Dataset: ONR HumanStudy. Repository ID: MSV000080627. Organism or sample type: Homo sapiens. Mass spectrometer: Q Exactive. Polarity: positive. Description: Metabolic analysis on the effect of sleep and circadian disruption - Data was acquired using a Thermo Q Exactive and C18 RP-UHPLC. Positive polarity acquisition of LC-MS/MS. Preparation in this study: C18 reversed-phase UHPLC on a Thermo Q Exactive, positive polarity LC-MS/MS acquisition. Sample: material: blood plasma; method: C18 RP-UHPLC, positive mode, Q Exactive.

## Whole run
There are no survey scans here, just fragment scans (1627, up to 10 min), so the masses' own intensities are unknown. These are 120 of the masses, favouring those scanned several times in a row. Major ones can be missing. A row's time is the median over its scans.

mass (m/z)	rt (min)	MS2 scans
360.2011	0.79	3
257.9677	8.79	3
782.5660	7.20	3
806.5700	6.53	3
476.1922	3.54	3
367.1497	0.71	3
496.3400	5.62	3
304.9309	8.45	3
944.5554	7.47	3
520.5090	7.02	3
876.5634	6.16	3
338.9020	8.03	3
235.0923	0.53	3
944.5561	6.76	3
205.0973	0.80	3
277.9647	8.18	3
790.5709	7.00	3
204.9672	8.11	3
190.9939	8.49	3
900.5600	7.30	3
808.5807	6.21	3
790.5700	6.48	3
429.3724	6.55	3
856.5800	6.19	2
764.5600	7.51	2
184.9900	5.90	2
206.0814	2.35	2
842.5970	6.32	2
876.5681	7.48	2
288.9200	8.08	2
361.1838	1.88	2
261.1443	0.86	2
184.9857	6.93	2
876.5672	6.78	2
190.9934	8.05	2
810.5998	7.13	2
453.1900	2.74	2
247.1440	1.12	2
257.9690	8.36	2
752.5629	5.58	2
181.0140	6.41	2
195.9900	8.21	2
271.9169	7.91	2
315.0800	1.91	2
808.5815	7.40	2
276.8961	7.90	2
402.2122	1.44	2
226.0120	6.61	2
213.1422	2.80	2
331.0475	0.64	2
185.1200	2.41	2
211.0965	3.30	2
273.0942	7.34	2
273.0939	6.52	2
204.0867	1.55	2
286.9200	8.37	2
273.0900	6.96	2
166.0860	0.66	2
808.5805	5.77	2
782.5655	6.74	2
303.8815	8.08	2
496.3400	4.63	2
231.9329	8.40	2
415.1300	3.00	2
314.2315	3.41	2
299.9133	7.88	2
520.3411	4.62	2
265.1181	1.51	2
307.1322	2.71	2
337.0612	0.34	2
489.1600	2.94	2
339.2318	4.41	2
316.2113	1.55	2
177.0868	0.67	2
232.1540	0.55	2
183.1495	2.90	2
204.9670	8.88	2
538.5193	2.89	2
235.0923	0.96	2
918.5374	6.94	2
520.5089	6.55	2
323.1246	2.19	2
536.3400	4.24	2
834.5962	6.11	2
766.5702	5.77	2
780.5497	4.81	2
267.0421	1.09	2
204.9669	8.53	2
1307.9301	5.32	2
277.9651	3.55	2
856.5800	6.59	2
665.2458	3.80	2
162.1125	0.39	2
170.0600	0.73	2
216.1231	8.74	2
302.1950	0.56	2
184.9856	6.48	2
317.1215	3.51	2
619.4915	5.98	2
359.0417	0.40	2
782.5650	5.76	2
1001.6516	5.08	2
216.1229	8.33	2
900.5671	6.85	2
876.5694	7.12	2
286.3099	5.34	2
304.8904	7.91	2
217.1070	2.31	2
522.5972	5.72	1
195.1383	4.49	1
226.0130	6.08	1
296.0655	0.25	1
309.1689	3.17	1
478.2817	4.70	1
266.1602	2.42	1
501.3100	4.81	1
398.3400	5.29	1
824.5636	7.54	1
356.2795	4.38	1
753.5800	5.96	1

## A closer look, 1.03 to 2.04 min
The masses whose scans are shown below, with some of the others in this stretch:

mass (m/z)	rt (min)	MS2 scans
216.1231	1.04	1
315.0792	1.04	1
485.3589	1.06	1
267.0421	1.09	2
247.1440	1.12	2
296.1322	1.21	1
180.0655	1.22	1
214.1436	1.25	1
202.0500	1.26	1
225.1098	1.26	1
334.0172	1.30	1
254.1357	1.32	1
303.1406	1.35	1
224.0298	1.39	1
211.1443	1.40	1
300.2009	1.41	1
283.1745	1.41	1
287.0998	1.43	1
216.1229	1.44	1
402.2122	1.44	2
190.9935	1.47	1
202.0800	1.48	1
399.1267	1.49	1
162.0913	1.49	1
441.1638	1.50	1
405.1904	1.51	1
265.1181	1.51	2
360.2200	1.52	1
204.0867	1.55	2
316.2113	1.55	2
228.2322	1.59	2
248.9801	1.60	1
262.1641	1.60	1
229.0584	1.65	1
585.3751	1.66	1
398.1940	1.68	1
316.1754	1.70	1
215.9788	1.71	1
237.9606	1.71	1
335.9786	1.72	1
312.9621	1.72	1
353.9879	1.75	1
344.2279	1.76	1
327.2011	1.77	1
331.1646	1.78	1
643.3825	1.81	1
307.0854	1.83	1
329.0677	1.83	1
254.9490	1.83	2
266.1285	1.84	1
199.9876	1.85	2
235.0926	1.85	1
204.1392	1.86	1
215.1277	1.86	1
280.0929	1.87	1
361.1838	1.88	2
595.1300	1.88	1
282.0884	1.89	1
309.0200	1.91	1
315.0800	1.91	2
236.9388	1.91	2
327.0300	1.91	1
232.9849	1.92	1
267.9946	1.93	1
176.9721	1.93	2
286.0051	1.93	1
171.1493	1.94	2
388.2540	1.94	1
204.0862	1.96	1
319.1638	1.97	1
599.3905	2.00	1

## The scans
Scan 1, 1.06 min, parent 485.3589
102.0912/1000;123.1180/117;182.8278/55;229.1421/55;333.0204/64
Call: Ion formula C26H49N2O6+; adduct and structure open.
Structure candidates for C26H48N2O6 [M+H]+, most likely first:
- 23% CC1(C)CC(OC(=O)CCC(=O)OC2CC(C)(C)N(CCO)C(C)(C)C2)CC(C)(C)N1CCO
- 9% CC(O)N1C(C)(C)CC(OC(=O)CCC(=O)OC2CC(C)(C)N(C(C)O)C(C)(C)C2)CC1(C)C
- 8% CCON1C(C)(C)CC(OC(=O)CCC(=O)OC2CC(C)(C)N(OCC)C(C)(C)C2)CC1(C)C
- 8% CC1(C)CC(C(CC(=O)O)(C(=O)O)C2CC(C)(C)N(CCO)C(C)(C)C2)CC(C)(C)N1CCO
- 52% other
Peak assignments:
- 229.1421 = C12H21O4+
- 102.0912 = C5H12NO+

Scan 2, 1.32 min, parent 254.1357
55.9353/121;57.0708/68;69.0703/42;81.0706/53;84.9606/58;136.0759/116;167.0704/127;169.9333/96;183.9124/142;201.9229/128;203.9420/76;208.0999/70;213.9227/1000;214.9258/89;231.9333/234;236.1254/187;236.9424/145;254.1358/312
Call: Tentative composition C11H21NNaO4+. This ion alone may not settle the call. Some main peaks are unassigned, so the spectrum may be mixed.

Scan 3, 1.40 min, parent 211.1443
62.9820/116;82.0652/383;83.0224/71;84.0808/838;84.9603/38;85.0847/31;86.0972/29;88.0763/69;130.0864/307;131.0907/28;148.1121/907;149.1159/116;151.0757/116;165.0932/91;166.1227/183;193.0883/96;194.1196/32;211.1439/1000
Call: Ion formula C11H19N2O2+; adduct and structure open. Class: Carboxylic acids and derivatives.
Structure candidates for C11H18N2O2 [M+H]+, most likely first:
- 11% NC(CCCCNC1=CC=CC1)C(=O)O (in silico)
- 6% NC(CCCCN1C=CC=CC1)C(=O)O (in silico)
- 83% other
Peak assignments:
- 211.1439 = C11H19N2O2+ precursor
- 166.1227 = C10H16NO+ (CH3NO lost)
- 151.0757 = C9H11O2+ (C2H8N2 lost)
- 148.1121 = C10H14N+ (CH5NO2 lost)
- 130.0864 = C6H12NO2+ (C5H7N lost)
- 88.0763 = C4H10NO+ (C7H9NO lost)
- 84.0808 = C5H10N+ (C6H9NO2 lost)
- 82.0652 = C5H8N+ (C6H11NO2 lost)

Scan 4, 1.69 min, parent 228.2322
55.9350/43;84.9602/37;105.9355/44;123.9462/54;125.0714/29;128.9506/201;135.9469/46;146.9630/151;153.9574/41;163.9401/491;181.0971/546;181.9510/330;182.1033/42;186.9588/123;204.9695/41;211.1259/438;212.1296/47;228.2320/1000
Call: Reads as inorganic or metal-containing ion. This scan alone may not settle the call.

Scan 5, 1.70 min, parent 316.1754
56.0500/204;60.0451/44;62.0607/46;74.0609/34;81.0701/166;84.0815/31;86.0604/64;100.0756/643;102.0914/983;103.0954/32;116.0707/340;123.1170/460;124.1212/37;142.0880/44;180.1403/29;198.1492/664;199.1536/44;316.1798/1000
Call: Formula candidates: C15H26NO6+ 0.77. Under C15H26NO6+: assigned ions: 198.1492 C11H20NO2+, 123.1170 C9H15+, 116.0707 C5H10NO2+, 102.0914 C5H12NO+, 100.0756 C5H10NO+, 86.0604 C4H8NO+, 81.0701 C6H9+, 62.0607 C2H8NO+, 60.0451 C2H6NO+, 56.0500 C3H6N+.

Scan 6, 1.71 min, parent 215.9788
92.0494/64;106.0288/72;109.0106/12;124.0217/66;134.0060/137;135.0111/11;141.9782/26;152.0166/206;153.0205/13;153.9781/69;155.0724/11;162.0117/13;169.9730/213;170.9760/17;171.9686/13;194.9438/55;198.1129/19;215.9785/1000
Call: [M+H]+, C7H5NO3S2, O=S(=O)(O)c1nc2ccccc2s1, 2-Benzothiazolesulfonic acid [level 2] Stereochemistry is not determined.
Peak assignments:
- 215.9785 = C7H6NO3S2+ precursor
- 169.9730 = C6H4NOS2+ (CH2O2 lost)
- 153.9781 = C6H4NS2+ (CH2O3 lost)
- 152.0166 = C7H6NOS+ (O2S lost)
- 141.9782 = C5H4NS2+ (C2H2O3 lost)
- 134.0060 = C7H4NS+ from *c1nc2ccccc2s1
- 124.0217 = C6H6NS+ (CO3S lost)
- 109.0106 = C6H5S+ (CHNO3S lost)
- 106.0288 = C6H4NO+ (CH2O2S2 lost)
- 92.0494 = C6H6N+ (CO3S2 lost)

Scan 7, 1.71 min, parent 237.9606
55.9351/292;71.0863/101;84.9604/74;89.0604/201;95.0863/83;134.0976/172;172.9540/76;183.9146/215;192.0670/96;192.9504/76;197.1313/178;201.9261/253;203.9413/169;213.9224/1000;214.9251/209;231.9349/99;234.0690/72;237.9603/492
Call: Elutes with scan 6, and together they fit one molecule, C7H5NO3S2, as [M+H]+ there and [M+Na]+ here. The ion is then C7H5NNaO3S2+.

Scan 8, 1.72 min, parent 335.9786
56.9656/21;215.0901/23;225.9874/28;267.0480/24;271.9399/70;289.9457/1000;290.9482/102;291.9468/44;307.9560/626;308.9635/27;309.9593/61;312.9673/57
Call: Reads as inorganic or metal-containing ion.

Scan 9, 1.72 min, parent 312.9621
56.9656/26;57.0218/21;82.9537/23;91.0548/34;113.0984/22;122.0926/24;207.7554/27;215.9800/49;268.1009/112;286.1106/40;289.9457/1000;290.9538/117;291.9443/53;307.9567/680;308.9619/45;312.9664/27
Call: Reads as inorganic or metal-containing ion.

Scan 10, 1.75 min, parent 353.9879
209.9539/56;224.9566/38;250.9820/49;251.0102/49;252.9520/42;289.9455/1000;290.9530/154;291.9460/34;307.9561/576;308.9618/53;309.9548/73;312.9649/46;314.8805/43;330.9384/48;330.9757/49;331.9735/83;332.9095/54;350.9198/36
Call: Reads as inorganic or metal-containing ion.

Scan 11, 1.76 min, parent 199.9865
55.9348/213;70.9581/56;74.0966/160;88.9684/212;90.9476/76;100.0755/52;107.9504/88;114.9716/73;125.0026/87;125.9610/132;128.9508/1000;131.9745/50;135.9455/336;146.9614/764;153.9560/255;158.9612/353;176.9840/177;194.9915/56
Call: Reads as inorganic or metal-containing ion.

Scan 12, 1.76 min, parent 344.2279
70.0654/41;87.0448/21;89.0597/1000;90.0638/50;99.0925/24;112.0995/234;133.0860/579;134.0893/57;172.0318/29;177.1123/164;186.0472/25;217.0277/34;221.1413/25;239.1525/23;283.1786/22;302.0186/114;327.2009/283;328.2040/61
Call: Likely heptaethylene glycol, OCCOCCOCCOCCOCCOCCOCCO (C14H30O8, [M+NH4]+).
Structure candidates for C14H30O8 [M+NH4]+, most likely first:
- 90% heptaethylene glycol, OCCOCCOCCOCCOCCOCCOCCO
- 10% other
Peak assignments:
- 327.2009 = C14H31O8+ (NH3 lost)
- 177.1123 = C8H17O4+ from *CCOCCOCCOCCO
- 133.0860 = C6H13O3+ from *CCOCCOCCO
- 89.0597 = C4H9O2+ from *CCOCCO

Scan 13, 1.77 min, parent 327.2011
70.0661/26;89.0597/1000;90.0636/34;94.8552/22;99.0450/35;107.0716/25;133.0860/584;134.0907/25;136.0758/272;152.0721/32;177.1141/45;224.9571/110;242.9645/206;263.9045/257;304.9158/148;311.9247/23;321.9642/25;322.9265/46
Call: Elutes with scan 12, and the two masses fit one molecule, C14H30O8, as [M+NH4]+ there and [M+H]+ here. [M+H]+ of C14H30O8: heptaethylene glycol, OCCOCCOCCOCCOCCOCCOCCO.
Structure candidates for C14H30O8 [M+H]+, most likely first:
- 91% heptaethylene glycol, OCCOCCOCCOCCOCCOCCOCCO
- 9% other
Peak assignments:
- 133.0860 = C6H13O3+ from *CCOCCOCCO
- 89.0597 = C4H9O2+ from *CCOCCO

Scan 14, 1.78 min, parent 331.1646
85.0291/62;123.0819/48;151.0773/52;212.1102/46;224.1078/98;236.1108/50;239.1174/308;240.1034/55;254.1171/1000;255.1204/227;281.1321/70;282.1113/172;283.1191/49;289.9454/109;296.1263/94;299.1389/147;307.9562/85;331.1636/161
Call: Ion C18H23N2O4+, likely [M+H]+ of C18H22N2O4; structure open.
Peak assignments:
- 331.1636 = C18H23N2O4+ precursor
- 299.1389 = C17H19N2O3+ (CH4O lost)
- 282.1113 = C17H16NO3+
- 254.1171 = C16H16NO2+ (C2H7NO2 lost)
- 239.1174 = C15H15N2O+ (C3H8O3 lost)
- 224.1078 = C15H14NO+ (C3H9NO3 lost)
- 85.0291 = C4H5O2+

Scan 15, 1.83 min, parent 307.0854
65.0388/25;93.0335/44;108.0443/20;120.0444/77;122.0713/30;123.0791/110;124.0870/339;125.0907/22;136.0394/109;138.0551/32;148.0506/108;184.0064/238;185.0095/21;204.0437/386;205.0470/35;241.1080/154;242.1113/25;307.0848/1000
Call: Likely Cc1cc(C)nc(NS(=O)(=O)c2ccc(NC=O)cc2)n1 (C13H14N4O3S, [M+H]+).
Structure candidates for C13H14N4O3S [M+H]+, most likely first:
- 73% Cc1cc(C)nc(NS(=O)(=O)c2ccc(NC=O)cc2)n1
- 27% other
Peak assignments:
- 307.0848 = C13H15N4O3S+ precursor
- 241.1080 = C13H13N4O+ (H2O2S lost)
- 204.0437 = C6H10N3O3S+ (C7H5N lost)
- 184.0064 = C7H6NO3S+ from *S(=O)(=O)c1ccc(NC=O)cc1
- 148.0506 = C7H6N3O+ (C6H9NO2S lost)
- 138.0551 = C7H8NO2+ (C6H7N3OS lost)
- 136.0394 = C7H6NO2+ (C6H9N3OS lost)
- 124.0870 = C6H10N3+ from *Nc1nc(C)cc(C)n1
- 123.0791 = C6H9N3+•
- 122.0713 = C6H8N3+ from *Nc1nc(C)cc(C)n1
- 120.0444 = C7H6NO+ from *c1ccc(NC=O)cc1
- 108.0443 = C6H6NO+ (C7H9N3O2S lost)
- 93.0335 = C6H5O+
- 65.0388 = C5H5+

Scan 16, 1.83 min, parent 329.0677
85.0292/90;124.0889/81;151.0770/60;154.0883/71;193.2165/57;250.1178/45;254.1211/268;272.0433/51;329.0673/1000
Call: Comes out with scan 15, and together they fit one molecule, C13H14N4O3S, as [M+H]+ there and [M+Na]+ here. So this ion is probably C13H14N4NaO3S+.

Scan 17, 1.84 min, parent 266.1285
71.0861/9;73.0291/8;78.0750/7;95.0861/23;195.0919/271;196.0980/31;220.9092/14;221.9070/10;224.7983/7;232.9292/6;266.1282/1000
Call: Ion C16H16N3O+, likely [M+H]+ of C16H15N3O; structure open.
Peak assignments:
- 266.1282 = C16H16N3O+ precursor
- 195.0919 = C13H11N2+ (C3H5NO lost)
- 95.0861 = C7H11+ (C9H5N3O lost)

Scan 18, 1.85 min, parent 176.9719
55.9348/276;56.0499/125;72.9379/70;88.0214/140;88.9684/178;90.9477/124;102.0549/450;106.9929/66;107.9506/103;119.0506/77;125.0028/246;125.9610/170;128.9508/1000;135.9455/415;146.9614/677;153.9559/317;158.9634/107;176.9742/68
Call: Reads as inorganic or metal-containing ion.

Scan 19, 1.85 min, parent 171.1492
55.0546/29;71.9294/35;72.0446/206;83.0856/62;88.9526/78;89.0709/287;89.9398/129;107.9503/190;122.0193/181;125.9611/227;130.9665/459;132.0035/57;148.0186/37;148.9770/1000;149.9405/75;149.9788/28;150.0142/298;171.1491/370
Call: Tentative composition C9H19N2O+. This scan alone may not settle the call. Some main peaks are unassigned, so the spectrum may be mixed.

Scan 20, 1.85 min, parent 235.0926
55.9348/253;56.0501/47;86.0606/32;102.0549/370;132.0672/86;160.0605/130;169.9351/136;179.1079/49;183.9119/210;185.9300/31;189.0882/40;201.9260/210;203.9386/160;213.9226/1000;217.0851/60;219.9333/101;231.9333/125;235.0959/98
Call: Tentative composition C8H15N2O6+. The call may need more than this one scan. Some main peaks are unassigned, so the spectrum may be mixed.

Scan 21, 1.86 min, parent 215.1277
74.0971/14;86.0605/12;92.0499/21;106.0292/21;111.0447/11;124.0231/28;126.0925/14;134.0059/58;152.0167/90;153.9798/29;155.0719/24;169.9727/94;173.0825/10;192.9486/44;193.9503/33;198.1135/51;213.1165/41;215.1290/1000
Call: Tentative composition C11H19O4+. This ion alone may not settle the call.

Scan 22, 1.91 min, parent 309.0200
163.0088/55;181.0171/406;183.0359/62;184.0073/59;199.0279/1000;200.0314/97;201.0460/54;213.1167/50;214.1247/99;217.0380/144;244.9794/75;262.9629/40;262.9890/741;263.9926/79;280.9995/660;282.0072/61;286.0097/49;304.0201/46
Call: Reads as metal adduct ion.

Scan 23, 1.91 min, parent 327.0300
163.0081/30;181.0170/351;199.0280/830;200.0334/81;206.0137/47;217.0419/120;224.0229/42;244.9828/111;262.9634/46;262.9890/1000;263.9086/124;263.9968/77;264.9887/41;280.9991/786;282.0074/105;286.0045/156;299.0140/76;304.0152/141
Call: Mass differences fit CH3NO to 282.0074. Formula candidates: C14H13Cl2N2O3+ 0.11.

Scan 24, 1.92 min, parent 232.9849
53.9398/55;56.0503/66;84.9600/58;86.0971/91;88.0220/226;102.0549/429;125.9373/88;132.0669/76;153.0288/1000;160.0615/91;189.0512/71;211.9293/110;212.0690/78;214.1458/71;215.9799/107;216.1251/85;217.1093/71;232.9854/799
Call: Mass differences fit SO3 to 153.0288. Low-mass fragments fit 153.0288 C6H5N2O3+.

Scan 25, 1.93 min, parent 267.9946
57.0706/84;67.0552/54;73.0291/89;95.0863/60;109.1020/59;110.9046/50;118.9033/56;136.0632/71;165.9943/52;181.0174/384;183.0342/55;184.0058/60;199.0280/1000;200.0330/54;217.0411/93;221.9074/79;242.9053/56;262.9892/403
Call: Reads as metal adduct ion.

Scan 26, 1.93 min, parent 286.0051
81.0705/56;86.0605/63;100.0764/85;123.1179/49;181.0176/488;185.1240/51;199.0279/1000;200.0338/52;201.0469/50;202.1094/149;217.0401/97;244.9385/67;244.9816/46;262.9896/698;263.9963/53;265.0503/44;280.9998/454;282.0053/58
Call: Low-mass fragments fit 81.0705 C6H9+.

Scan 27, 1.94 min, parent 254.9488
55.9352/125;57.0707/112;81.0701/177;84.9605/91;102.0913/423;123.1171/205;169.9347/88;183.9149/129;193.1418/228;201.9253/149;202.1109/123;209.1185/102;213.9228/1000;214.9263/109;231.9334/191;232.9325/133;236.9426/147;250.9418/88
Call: Reads as inorganic or metal-containing ion. This scan alone may not settle the call.

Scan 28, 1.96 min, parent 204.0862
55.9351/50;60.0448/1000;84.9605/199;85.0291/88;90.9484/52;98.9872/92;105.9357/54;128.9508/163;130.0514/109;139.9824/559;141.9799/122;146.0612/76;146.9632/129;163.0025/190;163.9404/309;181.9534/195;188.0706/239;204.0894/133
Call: Tentative composition C8H14NO5+. This scan alone may not settle the call. Some main peaks are unassigned, so the spectrum may be mixed.

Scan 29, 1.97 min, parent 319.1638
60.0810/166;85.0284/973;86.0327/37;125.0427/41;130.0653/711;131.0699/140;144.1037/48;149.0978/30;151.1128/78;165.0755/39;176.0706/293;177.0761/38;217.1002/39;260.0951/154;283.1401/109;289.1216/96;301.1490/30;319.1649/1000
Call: Tentatively C[N+](C)(C)CC(CC(=O)[O-])OC(=O)Cc1c[nH]c2ccccc12 (C17H22N2O4, [M+H]+). This scan alone may not settle the call.
Structure candidates for C17H22N2O4 [M+H]+, most likely first:
- 66% C[N+](C)(C)CC(CC(=O)[O-])OC(=O)Cc1c[nH]c2ccccc12
- 34% other
Peak assignments:
- 319.1649 = C17H23N2O4+ precursor
- 176.0706 = C10H10NO2+ (C7H13NO2 lost)
- 130.0653 = C9H8N+ (C8H15NO4 lost)
- 85.0284 = C4H5O2+
- 60.0810 = C3H10N+

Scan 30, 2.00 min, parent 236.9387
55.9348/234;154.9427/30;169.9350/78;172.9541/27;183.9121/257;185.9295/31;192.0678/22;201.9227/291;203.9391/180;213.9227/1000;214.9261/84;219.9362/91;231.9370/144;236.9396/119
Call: Reads as inorganic or metal-containing ion.

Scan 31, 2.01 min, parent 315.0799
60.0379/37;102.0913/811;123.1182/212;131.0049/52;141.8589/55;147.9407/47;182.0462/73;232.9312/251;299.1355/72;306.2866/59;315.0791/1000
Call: Likely EDTA, O=C(O)CN(CCN(CC(=O)O)CC(=O)O)CC(=O)O (C10H16N2O8, [M+Na]+). This scan alone may not settle the call.
Structure candidates for C10H16N2O8 [M+Na]+, most likely first:
- 80% EDTA, O=C(O)CN(CCN(CC(=O)O)CC(=O)O)CC(=O)O
- 4% O=CC(O)N(CCN(CC(=O)O)CC(=O)O)CC(=O)O
- 16% other
Peak assignments:
- 315.0791 = C10H16N2NaO8+ precursor
- 102.0913 = C5H12NO+

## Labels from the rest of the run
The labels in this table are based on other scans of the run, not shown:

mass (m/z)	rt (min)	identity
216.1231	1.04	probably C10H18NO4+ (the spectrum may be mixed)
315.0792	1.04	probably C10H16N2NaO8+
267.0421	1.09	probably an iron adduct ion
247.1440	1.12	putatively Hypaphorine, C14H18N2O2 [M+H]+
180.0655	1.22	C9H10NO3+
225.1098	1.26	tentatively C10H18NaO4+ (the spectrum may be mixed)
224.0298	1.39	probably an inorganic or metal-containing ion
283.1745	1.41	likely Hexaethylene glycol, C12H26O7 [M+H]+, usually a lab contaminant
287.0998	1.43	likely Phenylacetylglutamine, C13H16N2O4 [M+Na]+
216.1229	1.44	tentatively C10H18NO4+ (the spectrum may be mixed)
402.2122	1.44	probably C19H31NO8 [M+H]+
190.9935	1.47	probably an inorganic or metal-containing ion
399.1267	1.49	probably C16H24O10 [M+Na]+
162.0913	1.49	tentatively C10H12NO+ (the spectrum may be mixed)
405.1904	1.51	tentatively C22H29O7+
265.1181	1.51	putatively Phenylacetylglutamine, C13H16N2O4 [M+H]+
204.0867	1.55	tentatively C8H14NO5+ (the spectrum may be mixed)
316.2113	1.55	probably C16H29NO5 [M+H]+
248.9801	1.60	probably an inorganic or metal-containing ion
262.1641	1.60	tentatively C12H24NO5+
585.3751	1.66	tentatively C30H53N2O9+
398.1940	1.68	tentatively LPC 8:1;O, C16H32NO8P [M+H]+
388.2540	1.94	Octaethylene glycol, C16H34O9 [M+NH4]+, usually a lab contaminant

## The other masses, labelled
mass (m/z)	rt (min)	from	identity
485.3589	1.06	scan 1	C26H49N2O6+
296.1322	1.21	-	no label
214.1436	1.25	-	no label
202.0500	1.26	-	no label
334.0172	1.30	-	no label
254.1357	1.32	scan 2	tentatively C11H21NNaO4+ (the spectrum may be mixed)
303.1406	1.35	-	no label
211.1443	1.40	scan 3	C11H19N2O2+
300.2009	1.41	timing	probably [M+NH4]+ of the molecule that gives 283.1745 (likely Hexaethylene glycol), usually a lab contaminant
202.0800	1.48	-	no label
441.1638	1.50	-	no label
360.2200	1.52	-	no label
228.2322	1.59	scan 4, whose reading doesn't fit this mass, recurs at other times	no label (perhaps background, or a peak's tail)
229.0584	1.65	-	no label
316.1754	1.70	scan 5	no label
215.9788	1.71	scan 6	putatively 2-Benzothiazolesulfonic acid, C7H5NO3S2 [M+H]+, usually a lab contaminant
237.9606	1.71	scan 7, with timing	probably [M+Na]+ of the molecule that gives 215.9788 (putatively 2-Benzothiazolesulfonic acid), usually a lab contaminant
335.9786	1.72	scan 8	probably an inorganic or metal-containing ion
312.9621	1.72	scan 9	probably an inorganic or metal-containing ion
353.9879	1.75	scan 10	probably an inorganic or metal-containing ion
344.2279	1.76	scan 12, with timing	probably [M+NH4]+ of the molecule that gives 327.2011 (heptaethylene glycol), usually a lab contaminant
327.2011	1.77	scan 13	heptaethylene glycol, C14H30O8 [M+H]+, usually a lab contaminant
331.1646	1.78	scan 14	probably C18H22N2O4 [M+H]+
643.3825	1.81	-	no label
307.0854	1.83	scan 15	likely Cc1cc(C)nc(NS(=O)(=O)c2ccc(NC=O)cc2)n1, C13H14N4O3S [M+H]+
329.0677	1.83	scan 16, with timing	probably [M+Na]+ of the molecule that gives 307.0854 (likely Cc1cc(C)nc(NS(=O)(=O)c2ccc(NC=O)cc2)n1)
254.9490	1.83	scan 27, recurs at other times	probably an inorganic or metal-containing ion (perhaps background, or a peak's tail)
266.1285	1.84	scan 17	probably C16H15N3O [M+H]+
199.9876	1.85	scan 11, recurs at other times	probably an inorganic or metal-containing ion (perhaps background, or a peak's tail)
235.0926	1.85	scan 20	tentatively C8H15N2O6+ (the spectrum may be mixed)
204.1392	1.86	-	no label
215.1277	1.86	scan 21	tentatively C11H19O4+
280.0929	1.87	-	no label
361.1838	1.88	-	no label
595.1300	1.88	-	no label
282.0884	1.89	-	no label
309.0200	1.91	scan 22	probably a metal adduct ion
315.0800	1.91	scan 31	likely EDTA, C10H16N2O8 [M+Na]+, usually a lab contaminant
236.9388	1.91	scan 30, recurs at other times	probably an inorganic or metal-containing ion (perhaps background, or a peak's tail)
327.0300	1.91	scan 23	no label
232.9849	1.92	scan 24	no label
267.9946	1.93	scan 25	probably a metal adduct ion
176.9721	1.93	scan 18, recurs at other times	probably an inorganic or metal-containing ion (perhaps background, or a peak's tail)
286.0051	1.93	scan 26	no label
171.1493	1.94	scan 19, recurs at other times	tentatively C9H19N2O+ (the spectrum may be mixed) (perhaps background, or a peak's tail)
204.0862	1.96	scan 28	tentatively C8H14NO5+ (the spectrum may be mixed)
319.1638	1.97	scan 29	tentatively C[N+](C)(C)CC(CC(=O)[O-])OC(=O)Cc1c[nH]c2ccccc12, C17H22N2O4 [M+H]+
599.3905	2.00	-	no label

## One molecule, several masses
- At 1.41 min, 2 masses probably come from one molecule, likely Hexaethylene glycol (C12H26O7), usually a lab contaminant: 283.1745 [M+H]+ and 300.2009 [M+NH4]+.
- At 1.71 min, 2 masses probably come from one molecule, putatively 2-Benzothiazolesulfonic acid (C7H5NO3S2), usually a lab contaminant: 215.9788 [M+H]+ and 237.9606 [M+Na]+.
- At 1.77 min, 2 masses probably come from one molecule, heptaethylene glycol (C14H30O8), usually a lab contaminant: 327.2011 [M+H]+ and 344.2279 [M+NH4]+.
- At 1.83 min, 2 masses probably come from one molecule, likely Cc1cc(C)nc(NS(=O)(=O)c2ccc(NC=O)cc2)n1 (C13H14N4O3S): 307.0854 [M+H]+ and 329.0677 [M+Na]+.